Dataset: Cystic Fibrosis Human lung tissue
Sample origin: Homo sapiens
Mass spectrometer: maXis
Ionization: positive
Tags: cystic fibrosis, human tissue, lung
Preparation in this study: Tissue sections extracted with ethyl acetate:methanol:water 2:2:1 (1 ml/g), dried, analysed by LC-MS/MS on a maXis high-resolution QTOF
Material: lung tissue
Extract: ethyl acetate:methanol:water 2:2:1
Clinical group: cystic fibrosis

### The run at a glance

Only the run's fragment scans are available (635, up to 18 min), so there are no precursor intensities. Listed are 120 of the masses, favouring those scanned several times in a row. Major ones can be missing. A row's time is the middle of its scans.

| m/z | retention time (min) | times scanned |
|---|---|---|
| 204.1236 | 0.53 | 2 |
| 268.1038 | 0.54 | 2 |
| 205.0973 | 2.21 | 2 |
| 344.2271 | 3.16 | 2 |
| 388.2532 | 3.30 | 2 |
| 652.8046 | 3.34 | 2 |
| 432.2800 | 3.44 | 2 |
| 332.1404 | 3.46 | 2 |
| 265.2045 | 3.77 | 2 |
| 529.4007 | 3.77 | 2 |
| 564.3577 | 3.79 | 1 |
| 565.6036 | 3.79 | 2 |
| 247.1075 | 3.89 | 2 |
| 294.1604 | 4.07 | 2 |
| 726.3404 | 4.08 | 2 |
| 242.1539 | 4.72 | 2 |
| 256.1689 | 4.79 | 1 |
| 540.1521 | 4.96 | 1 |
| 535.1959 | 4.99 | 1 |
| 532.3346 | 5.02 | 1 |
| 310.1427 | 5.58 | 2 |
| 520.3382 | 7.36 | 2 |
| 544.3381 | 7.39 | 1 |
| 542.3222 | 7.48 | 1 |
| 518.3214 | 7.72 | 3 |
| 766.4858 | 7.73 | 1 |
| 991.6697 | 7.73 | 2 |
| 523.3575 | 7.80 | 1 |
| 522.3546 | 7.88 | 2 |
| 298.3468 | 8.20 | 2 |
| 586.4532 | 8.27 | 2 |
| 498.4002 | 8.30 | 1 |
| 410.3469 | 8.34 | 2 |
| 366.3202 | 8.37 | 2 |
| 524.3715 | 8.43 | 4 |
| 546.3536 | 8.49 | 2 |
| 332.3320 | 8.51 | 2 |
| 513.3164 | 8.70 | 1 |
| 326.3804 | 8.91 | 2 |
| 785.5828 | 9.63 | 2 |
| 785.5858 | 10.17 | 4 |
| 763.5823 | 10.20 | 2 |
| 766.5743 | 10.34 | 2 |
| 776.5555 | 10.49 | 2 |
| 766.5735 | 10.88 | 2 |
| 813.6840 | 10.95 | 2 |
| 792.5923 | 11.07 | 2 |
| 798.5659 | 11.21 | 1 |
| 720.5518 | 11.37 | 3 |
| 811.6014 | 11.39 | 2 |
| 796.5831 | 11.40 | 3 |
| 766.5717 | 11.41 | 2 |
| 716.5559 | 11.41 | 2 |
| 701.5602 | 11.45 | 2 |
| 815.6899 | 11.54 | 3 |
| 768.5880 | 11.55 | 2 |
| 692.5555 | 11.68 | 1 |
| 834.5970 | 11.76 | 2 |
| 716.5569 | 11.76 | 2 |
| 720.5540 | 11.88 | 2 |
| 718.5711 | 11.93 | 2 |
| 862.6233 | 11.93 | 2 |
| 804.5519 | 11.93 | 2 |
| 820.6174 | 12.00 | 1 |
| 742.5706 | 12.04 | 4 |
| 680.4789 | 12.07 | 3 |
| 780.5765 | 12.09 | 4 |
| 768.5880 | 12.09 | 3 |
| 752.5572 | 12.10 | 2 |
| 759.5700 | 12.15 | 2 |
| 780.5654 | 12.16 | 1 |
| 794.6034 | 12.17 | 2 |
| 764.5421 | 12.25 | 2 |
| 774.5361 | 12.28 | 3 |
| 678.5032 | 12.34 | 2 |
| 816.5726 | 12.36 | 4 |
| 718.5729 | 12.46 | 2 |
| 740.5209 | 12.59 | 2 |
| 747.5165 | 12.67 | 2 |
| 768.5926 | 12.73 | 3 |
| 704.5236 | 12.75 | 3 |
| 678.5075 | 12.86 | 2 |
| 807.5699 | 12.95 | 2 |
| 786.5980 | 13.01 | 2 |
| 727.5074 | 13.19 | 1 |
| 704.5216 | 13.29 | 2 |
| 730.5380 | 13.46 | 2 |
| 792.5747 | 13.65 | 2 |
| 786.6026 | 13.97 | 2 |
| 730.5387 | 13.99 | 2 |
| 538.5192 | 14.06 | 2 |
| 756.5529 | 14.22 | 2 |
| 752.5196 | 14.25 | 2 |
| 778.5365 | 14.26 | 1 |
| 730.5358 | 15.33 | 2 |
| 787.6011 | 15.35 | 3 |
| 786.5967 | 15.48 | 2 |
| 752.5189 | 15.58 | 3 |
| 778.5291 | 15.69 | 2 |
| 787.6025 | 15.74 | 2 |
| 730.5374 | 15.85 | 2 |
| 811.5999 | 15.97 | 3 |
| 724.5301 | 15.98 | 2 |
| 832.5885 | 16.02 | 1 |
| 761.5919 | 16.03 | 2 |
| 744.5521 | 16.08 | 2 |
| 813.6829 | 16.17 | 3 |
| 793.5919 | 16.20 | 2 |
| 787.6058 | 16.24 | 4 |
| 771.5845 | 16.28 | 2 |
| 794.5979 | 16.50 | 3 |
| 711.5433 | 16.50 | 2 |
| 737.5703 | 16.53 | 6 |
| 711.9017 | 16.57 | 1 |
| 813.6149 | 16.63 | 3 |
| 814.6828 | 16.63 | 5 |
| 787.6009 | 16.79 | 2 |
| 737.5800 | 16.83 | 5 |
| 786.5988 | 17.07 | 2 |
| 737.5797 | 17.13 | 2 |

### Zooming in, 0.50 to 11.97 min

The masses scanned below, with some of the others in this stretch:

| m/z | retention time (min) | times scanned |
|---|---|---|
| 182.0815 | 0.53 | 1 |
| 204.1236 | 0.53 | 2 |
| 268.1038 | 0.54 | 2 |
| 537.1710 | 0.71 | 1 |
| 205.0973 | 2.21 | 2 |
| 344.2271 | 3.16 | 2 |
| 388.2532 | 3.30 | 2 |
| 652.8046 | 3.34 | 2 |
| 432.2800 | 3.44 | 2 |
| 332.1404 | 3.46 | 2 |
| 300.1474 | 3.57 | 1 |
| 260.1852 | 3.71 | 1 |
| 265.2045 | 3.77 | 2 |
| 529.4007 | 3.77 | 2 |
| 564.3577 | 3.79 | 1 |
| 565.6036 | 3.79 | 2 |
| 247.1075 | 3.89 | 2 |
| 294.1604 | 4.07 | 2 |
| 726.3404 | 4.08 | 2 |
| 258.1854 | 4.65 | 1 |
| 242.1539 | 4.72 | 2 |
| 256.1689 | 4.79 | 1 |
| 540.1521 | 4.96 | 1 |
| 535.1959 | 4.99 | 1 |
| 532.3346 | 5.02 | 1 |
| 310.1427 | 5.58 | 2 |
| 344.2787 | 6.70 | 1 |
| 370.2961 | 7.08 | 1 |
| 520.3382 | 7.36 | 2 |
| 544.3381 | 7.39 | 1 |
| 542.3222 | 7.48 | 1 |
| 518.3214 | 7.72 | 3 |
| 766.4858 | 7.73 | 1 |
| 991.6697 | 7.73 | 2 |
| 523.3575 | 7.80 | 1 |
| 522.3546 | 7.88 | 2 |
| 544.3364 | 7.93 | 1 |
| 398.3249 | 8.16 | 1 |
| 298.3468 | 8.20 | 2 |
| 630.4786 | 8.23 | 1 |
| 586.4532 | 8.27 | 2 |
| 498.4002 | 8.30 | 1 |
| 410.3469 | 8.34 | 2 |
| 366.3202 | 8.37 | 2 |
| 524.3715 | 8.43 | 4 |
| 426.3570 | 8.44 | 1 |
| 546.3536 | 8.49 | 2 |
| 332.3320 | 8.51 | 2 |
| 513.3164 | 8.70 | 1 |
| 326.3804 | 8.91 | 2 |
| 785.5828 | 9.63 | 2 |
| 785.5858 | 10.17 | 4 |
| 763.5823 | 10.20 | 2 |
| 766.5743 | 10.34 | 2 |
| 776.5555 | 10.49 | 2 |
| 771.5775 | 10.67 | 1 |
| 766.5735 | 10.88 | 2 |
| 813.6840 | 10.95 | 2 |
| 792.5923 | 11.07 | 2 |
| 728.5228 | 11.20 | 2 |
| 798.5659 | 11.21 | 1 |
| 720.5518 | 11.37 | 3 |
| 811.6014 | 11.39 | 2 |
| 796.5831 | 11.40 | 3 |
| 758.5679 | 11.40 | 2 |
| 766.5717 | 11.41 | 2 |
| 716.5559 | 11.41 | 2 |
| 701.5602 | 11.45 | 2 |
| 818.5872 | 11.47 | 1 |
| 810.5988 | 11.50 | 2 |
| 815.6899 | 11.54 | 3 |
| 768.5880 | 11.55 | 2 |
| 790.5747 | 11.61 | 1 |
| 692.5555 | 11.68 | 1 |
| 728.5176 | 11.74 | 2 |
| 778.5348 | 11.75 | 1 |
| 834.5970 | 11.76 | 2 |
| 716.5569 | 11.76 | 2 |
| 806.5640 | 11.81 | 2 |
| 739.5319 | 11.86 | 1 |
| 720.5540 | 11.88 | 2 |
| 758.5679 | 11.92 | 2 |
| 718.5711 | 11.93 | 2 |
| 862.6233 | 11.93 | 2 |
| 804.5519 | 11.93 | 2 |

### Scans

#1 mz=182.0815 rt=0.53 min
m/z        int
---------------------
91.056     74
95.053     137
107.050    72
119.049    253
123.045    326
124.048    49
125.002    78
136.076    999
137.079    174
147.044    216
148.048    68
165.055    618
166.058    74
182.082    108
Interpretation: The ion is C9H12NO3+. Likely class: Carboxylic acids and derivatives.

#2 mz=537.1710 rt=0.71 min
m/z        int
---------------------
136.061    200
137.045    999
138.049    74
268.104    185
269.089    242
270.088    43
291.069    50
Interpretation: The ion is C20H25N8O10+. Likely class: Purine nucleosides.

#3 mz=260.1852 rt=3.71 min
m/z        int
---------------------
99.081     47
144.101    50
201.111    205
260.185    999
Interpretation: The ion is C13H26NO4+.

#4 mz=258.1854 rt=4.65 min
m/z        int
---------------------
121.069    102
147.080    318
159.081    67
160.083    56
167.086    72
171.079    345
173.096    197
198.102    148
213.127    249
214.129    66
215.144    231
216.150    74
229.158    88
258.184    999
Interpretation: The ion is C17H24NO+.

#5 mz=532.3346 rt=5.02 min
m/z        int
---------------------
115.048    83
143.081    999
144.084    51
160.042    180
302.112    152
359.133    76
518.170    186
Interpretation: Best ion formula, uncertain: C23H50NO12+. Another ion of the same compound would help confirm this. Some main peaks are unassigned, so the spectrum may be mixed.

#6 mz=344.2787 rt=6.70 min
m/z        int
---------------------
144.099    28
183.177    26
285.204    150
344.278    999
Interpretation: The ion is C19H38NO4+. Likely class: Fatty Acyls.

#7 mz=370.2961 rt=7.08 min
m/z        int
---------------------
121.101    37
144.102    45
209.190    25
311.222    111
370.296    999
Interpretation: The ion is C21H40NO4+.

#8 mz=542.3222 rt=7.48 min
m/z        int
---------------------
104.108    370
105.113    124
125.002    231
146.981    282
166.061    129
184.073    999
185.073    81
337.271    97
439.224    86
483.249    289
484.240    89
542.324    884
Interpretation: The ion is C26H50NNaO7P+. Likely class: Glycerophospholipids.

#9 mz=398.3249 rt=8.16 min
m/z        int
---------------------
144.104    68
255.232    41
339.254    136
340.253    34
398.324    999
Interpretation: The ion is C23H44NO4+. Likely class: Fatty Acyls.

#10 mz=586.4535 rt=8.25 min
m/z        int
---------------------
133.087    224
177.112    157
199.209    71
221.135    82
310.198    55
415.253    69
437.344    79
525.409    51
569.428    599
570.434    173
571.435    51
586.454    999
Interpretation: Precursor loses NH3 to 569.428. [M+NH4]+ of C29H60O10; a weak lead is CCCCCCCCCCCOCCOCCOCCOCCOCCOCCOCCOCCOCCO or something close to it.
Ranked candidates for C29H60O10 [M+NH4]+: CCCCCCCCCCCOCCOCCOCCOCCOCCOCCOCCOCCOCCO (0.43); CC(C)CCCCCCCCOCCOCCOCCOCCOCCOCCOCCOCCOCCO (in silico) (0.03); something else (0.54)

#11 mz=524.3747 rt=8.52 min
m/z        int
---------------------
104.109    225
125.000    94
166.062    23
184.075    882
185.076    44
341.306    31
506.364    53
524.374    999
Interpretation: [M+H]+ of LPC 18:0, C26H54NO7P; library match, given at the level the spectrum supports. (lysophosphatidylcholine)

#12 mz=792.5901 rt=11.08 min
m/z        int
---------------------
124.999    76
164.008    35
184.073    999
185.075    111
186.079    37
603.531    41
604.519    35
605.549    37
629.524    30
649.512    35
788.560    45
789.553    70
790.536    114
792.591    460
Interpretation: Level 3: PC O-38:6 | C46H82NO7P | [M+H]+.

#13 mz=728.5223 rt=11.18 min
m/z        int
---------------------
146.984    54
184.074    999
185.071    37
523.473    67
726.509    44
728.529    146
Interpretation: Likely formula C40H74NO8P ([M+H]+, ion C40H75NO8P+). Likely class: Glycerophospholipids.

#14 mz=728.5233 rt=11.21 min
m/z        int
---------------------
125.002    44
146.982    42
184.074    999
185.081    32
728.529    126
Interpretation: Likely formula C40H74NO8P ([M+H]+, ion C40H75NO8P+). Likely class: Glycerophospholipids.

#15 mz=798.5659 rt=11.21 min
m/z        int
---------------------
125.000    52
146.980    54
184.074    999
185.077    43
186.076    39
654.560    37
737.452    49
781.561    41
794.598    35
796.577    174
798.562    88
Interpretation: Likely formula C44H80NO9P ([M+H]+, ion C44H81NO9P+).

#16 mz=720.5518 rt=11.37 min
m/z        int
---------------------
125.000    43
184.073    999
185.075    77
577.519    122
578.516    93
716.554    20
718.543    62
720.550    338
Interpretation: Lipid: PC 31:0 (C39H78NO8P, [M+H]+).

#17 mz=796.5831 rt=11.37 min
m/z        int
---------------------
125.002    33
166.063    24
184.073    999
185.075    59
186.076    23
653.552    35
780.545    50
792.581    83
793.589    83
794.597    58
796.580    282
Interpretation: The ion is C45H83NO8P+.

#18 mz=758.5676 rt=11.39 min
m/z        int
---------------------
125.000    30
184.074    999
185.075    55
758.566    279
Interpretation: [M+H]+ of PC 34:2, C42H80NO8P.

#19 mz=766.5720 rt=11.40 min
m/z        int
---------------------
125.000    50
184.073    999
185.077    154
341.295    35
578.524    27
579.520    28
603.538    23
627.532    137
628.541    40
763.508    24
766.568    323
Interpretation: Level 3: PC O-36:5 | C44H80NO7P | [M+H]+.

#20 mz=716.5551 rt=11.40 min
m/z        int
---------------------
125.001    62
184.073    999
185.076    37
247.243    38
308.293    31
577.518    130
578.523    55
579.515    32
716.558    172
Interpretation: ether phosphatidylcholine; PC O-32:2; C40H78NO7P; [M+H]+.

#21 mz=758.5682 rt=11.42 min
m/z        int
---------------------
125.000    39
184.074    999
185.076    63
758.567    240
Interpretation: [M+H]+ of PC 34:2, C42H80NO8P.

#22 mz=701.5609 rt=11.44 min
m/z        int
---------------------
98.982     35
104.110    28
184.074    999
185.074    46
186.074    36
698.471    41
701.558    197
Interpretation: [M+H]+ of SM 34:2;O2, C39H77N2O6P (rule-based lipid annotation).

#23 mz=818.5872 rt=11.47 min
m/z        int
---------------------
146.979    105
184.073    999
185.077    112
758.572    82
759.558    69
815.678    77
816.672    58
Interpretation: Likely formula C44H84NO10P ([M+H]+, ion C44H85NO10P+).

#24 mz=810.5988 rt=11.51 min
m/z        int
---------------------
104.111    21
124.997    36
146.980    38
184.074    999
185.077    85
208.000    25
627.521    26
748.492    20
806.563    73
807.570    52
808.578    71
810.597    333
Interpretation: Likely formula C46H84NO8P ([M+H]+, ion C46H85NO8P+).

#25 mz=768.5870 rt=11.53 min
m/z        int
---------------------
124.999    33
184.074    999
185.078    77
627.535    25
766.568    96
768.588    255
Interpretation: ether phosphatidylcholine; PC O-36:4; C44H82NO7P; [M+H]+.

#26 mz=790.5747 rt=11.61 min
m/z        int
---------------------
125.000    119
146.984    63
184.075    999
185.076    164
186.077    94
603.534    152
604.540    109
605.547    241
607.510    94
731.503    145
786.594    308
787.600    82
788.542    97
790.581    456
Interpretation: Comes out with scan 25, and the two masses fit one molecule, C44H82NO7P, as [M+H]+ there and [M+Na]+ here. That would make the ion C44H82NNaO7P+.

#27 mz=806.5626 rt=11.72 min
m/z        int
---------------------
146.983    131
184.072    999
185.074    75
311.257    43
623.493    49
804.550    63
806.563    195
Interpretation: Likely formula C46H80NO8P ([M+H]+, ion C46H81NO8P+). Likely class: Glycerophospholipids.

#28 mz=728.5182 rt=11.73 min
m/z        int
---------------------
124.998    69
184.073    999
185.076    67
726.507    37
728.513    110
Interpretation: Likely formula C40H74NO8P ([M+H]+, ion C40H75NO8P+). Likely class: Glycerophospholipids.

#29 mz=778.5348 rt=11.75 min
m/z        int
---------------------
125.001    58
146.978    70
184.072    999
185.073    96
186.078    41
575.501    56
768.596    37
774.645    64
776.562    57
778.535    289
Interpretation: Likely formula C44H76NO8P ([M+H]+, ion C44H77NO8P+). Likely class: Glycerophospholipids.

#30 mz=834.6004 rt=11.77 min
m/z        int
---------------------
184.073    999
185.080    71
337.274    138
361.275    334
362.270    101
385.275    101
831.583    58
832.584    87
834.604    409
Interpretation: Fragments are those of a phosphatidylcholine. Mass fits PC 40:6, C48H84NO8P, as [M+H]+.

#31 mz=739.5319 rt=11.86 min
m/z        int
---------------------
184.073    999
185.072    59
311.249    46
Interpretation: Probably SM 36:5;O3, C41H75N2O7P, as [M+H]+.

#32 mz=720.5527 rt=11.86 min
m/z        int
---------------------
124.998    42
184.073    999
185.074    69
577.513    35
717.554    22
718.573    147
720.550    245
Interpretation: PC 31:0, C39H78NO8P, [M+H]+; phosphatidylcholine by its class-specific fragments.

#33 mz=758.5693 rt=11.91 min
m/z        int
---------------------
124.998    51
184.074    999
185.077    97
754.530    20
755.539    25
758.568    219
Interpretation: phosphatidylcholine; PC 34:2; C42H80NO8P; [M+H]+.

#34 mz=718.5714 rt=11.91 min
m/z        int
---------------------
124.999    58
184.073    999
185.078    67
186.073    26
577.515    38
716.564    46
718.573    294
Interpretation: ether phosphatidylcholine; PC O-32:1; C40H80NO7P; [M+H]+.

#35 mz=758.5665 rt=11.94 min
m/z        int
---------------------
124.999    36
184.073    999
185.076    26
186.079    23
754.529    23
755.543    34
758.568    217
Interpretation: PC 34:2, C42H80NO8P, [M+H]+; phosphatidylcholine by its class-specific fragments. Only the total of carbons and double bonds is known.

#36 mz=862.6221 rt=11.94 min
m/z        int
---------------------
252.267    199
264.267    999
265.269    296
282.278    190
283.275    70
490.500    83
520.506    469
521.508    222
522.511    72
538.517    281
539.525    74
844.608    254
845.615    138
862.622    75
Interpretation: Hex2Cer 18:1;O2/16:0, C46H87NO13, [M+H]+ (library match). (dihexosylceramide)

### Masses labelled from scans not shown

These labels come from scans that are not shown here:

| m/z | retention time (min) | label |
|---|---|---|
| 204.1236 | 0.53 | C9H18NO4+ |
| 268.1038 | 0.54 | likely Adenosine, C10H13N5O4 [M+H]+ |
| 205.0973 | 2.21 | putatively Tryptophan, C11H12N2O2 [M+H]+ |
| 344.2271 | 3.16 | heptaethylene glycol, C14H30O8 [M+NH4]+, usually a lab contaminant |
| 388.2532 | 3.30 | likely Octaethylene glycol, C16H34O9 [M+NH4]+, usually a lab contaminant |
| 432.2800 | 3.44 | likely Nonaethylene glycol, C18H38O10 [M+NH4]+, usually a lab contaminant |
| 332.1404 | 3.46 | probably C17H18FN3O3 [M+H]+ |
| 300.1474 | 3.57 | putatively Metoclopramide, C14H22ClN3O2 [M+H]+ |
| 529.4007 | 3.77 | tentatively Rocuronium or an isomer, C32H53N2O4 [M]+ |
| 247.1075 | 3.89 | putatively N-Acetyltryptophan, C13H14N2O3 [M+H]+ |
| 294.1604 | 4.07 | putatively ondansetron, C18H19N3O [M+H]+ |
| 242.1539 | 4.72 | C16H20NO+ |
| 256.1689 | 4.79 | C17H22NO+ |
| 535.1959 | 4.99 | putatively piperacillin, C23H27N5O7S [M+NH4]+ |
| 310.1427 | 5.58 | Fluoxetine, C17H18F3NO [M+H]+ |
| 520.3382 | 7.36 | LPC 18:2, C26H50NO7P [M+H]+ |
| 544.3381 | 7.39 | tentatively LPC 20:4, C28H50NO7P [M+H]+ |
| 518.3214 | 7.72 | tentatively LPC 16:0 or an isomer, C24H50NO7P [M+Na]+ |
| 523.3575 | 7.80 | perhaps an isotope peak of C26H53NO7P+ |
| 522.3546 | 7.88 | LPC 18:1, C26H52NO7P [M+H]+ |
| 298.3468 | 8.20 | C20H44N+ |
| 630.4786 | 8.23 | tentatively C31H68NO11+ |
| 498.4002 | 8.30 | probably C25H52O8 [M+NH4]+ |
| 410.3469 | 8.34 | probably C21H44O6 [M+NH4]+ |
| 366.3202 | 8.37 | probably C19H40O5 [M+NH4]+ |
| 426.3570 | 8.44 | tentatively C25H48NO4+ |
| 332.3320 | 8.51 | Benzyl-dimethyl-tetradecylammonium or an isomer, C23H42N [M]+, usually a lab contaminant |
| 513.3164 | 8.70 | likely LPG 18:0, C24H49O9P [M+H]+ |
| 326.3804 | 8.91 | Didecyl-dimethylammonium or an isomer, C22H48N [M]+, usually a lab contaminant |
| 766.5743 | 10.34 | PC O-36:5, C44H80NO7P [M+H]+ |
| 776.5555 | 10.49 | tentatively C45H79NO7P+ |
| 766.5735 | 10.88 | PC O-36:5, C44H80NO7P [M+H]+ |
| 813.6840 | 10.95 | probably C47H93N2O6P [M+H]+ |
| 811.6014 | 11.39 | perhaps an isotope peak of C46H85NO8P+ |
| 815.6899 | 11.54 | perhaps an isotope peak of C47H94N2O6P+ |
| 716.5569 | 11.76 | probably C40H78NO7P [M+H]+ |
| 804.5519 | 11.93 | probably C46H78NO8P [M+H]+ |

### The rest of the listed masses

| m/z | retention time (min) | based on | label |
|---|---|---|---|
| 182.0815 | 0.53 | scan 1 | C9H12NO3+ |
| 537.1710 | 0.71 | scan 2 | C20H25N8O10+ |
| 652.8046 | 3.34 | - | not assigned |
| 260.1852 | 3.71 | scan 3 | C13H26NO4+ |
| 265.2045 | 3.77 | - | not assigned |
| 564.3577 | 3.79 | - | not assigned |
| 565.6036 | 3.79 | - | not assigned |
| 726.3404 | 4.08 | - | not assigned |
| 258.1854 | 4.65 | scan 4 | C17H24NO+ |
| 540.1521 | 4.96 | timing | probably [M+Na]+ of the molecule that gives 535.1959 (putatively piperacillin) |
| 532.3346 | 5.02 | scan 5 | tentatively C23H50NO12+ (the spectrum may be mixed) |
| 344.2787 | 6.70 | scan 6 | C19H38NO4+ |
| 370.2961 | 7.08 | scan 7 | C21H40NO4+ |
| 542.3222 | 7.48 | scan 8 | C26H50NNaO7P+ |
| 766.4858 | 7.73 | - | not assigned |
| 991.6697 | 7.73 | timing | probably [2M+H]+ of the molecule that gives 518.3214 (tentatively LPC 16:0 or an isomer) |
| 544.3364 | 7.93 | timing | probably [M+Na]+ of the molecule that gives 522.3546 (LPC 18:1) |
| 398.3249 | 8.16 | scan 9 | C23H44NO4+ |
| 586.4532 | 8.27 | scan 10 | tentatively CCCCCCCCCCCOCCOCCOCCOCCOCCOCCOCCOCCOCCO or an isomer, C29H60O10 [M+NH4]+, usually a lab contaminant |
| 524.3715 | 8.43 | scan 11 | putatively LPC 18:0, C26H54NO7P [M+H]+ |
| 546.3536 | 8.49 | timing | probably [M+Na]+ of the molecule that gives 524.3715 (putatively LPC 18:0) |
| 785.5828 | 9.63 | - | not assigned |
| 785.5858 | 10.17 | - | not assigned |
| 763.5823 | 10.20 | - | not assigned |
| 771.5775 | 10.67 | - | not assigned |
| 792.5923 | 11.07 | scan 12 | PC O-38:6, C46H82NO7P [M+H]+ |
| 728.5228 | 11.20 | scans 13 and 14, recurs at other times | probably C40H74NO8P [M+H]+ (perhaps background, or a peak's tail) |
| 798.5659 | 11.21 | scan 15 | probably C44H80NO9P [M+H]+ |
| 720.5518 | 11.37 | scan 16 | PC 31:0, C39H78NO8P [M+H]+ |
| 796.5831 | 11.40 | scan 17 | C45H83NO8P+ |
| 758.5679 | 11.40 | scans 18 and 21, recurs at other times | PC 34:2, C42H80NO8P [M+H]+ (perhaps background, or a peak's tail) |
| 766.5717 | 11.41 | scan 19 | PC O-36:5, C44H80NO7P [M+H]+ |
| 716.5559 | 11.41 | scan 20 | PC O-32:2, C40H78NO7P [M+H]+ |
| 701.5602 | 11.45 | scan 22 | SM 34:2;O2, C39H77N2O6P [M+H]+ |
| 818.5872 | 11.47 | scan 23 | probably C44H84NO10P [M+H]+ |
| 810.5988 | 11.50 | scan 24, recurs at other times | probably C46H84NO8P [M+H]+ (perhaps background, or a peak's tail) |
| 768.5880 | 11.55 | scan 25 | PC O-36:4, C44H82NO7P [M+H]+ |
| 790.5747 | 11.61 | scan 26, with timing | probably [M+Na]+ of the molecule that gives 768.5880 (PC O-36:4) |
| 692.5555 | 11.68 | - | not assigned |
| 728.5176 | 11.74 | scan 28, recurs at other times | probably C40H74NO8P [M+H]+ (perhaps background, or a peak's tail) |
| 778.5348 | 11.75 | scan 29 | probably C44H76NO8P [M+H]+ |
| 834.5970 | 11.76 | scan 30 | PC 40:6, C48H84NO8P [M+H]+ |
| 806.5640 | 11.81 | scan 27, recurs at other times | probably C46H80NO8P [M+H]+ (perhaps background, or a peak's tail) |
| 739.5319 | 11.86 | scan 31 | likely SM 36:5;O3, C41H75N2O7P [M+H]+ |
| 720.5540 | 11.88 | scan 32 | PC 31:0, C39H78NO8P [M+H]+ |
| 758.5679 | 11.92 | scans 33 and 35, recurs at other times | PC 34:2, C42H80NO8P [M+H]+ (perhaps background, or a peak's tail) |
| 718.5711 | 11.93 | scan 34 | PC O-32:1, C40H80NO7P [M+H]+ |
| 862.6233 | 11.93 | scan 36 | putatively Hex2Cer 18:1;O2/16:0, C46H87NO13 [M+H]+ |

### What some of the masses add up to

- At 4.99 min, 2 masses probably come from one molecule, putatively piperacillin (C23H27N5O7S): 535.1959 [M+NH4]+ and 540.1521 [M+Na]+.
- At 7.72 min, 2 masses probably come from one molecule, tentatively LPC 16:0 or an isomer (C24H50NO7P): 518.3214 [M+Na]+ and 991.6697 [2M+H]+.
- At 7.88 min, 2 masses probably come from one molecule, LPC 18:1 (C26H52NO7P): 522.3546 [M+H]+ and 544.3364 [M+Na]+.
- At 8.43 min, 2 masses probably come from one molecule, putatively LPC 18:0 (C26H54NO7P): 524.3715 [M+H]+ and 546.3536 [M+Na]+.
- At 11.55 min, 2 masses probably come from one molecule, PC O-36:4 (C44H82NO7P): 768.5880 [M+H]+ and 790.5747 [M+Na]+.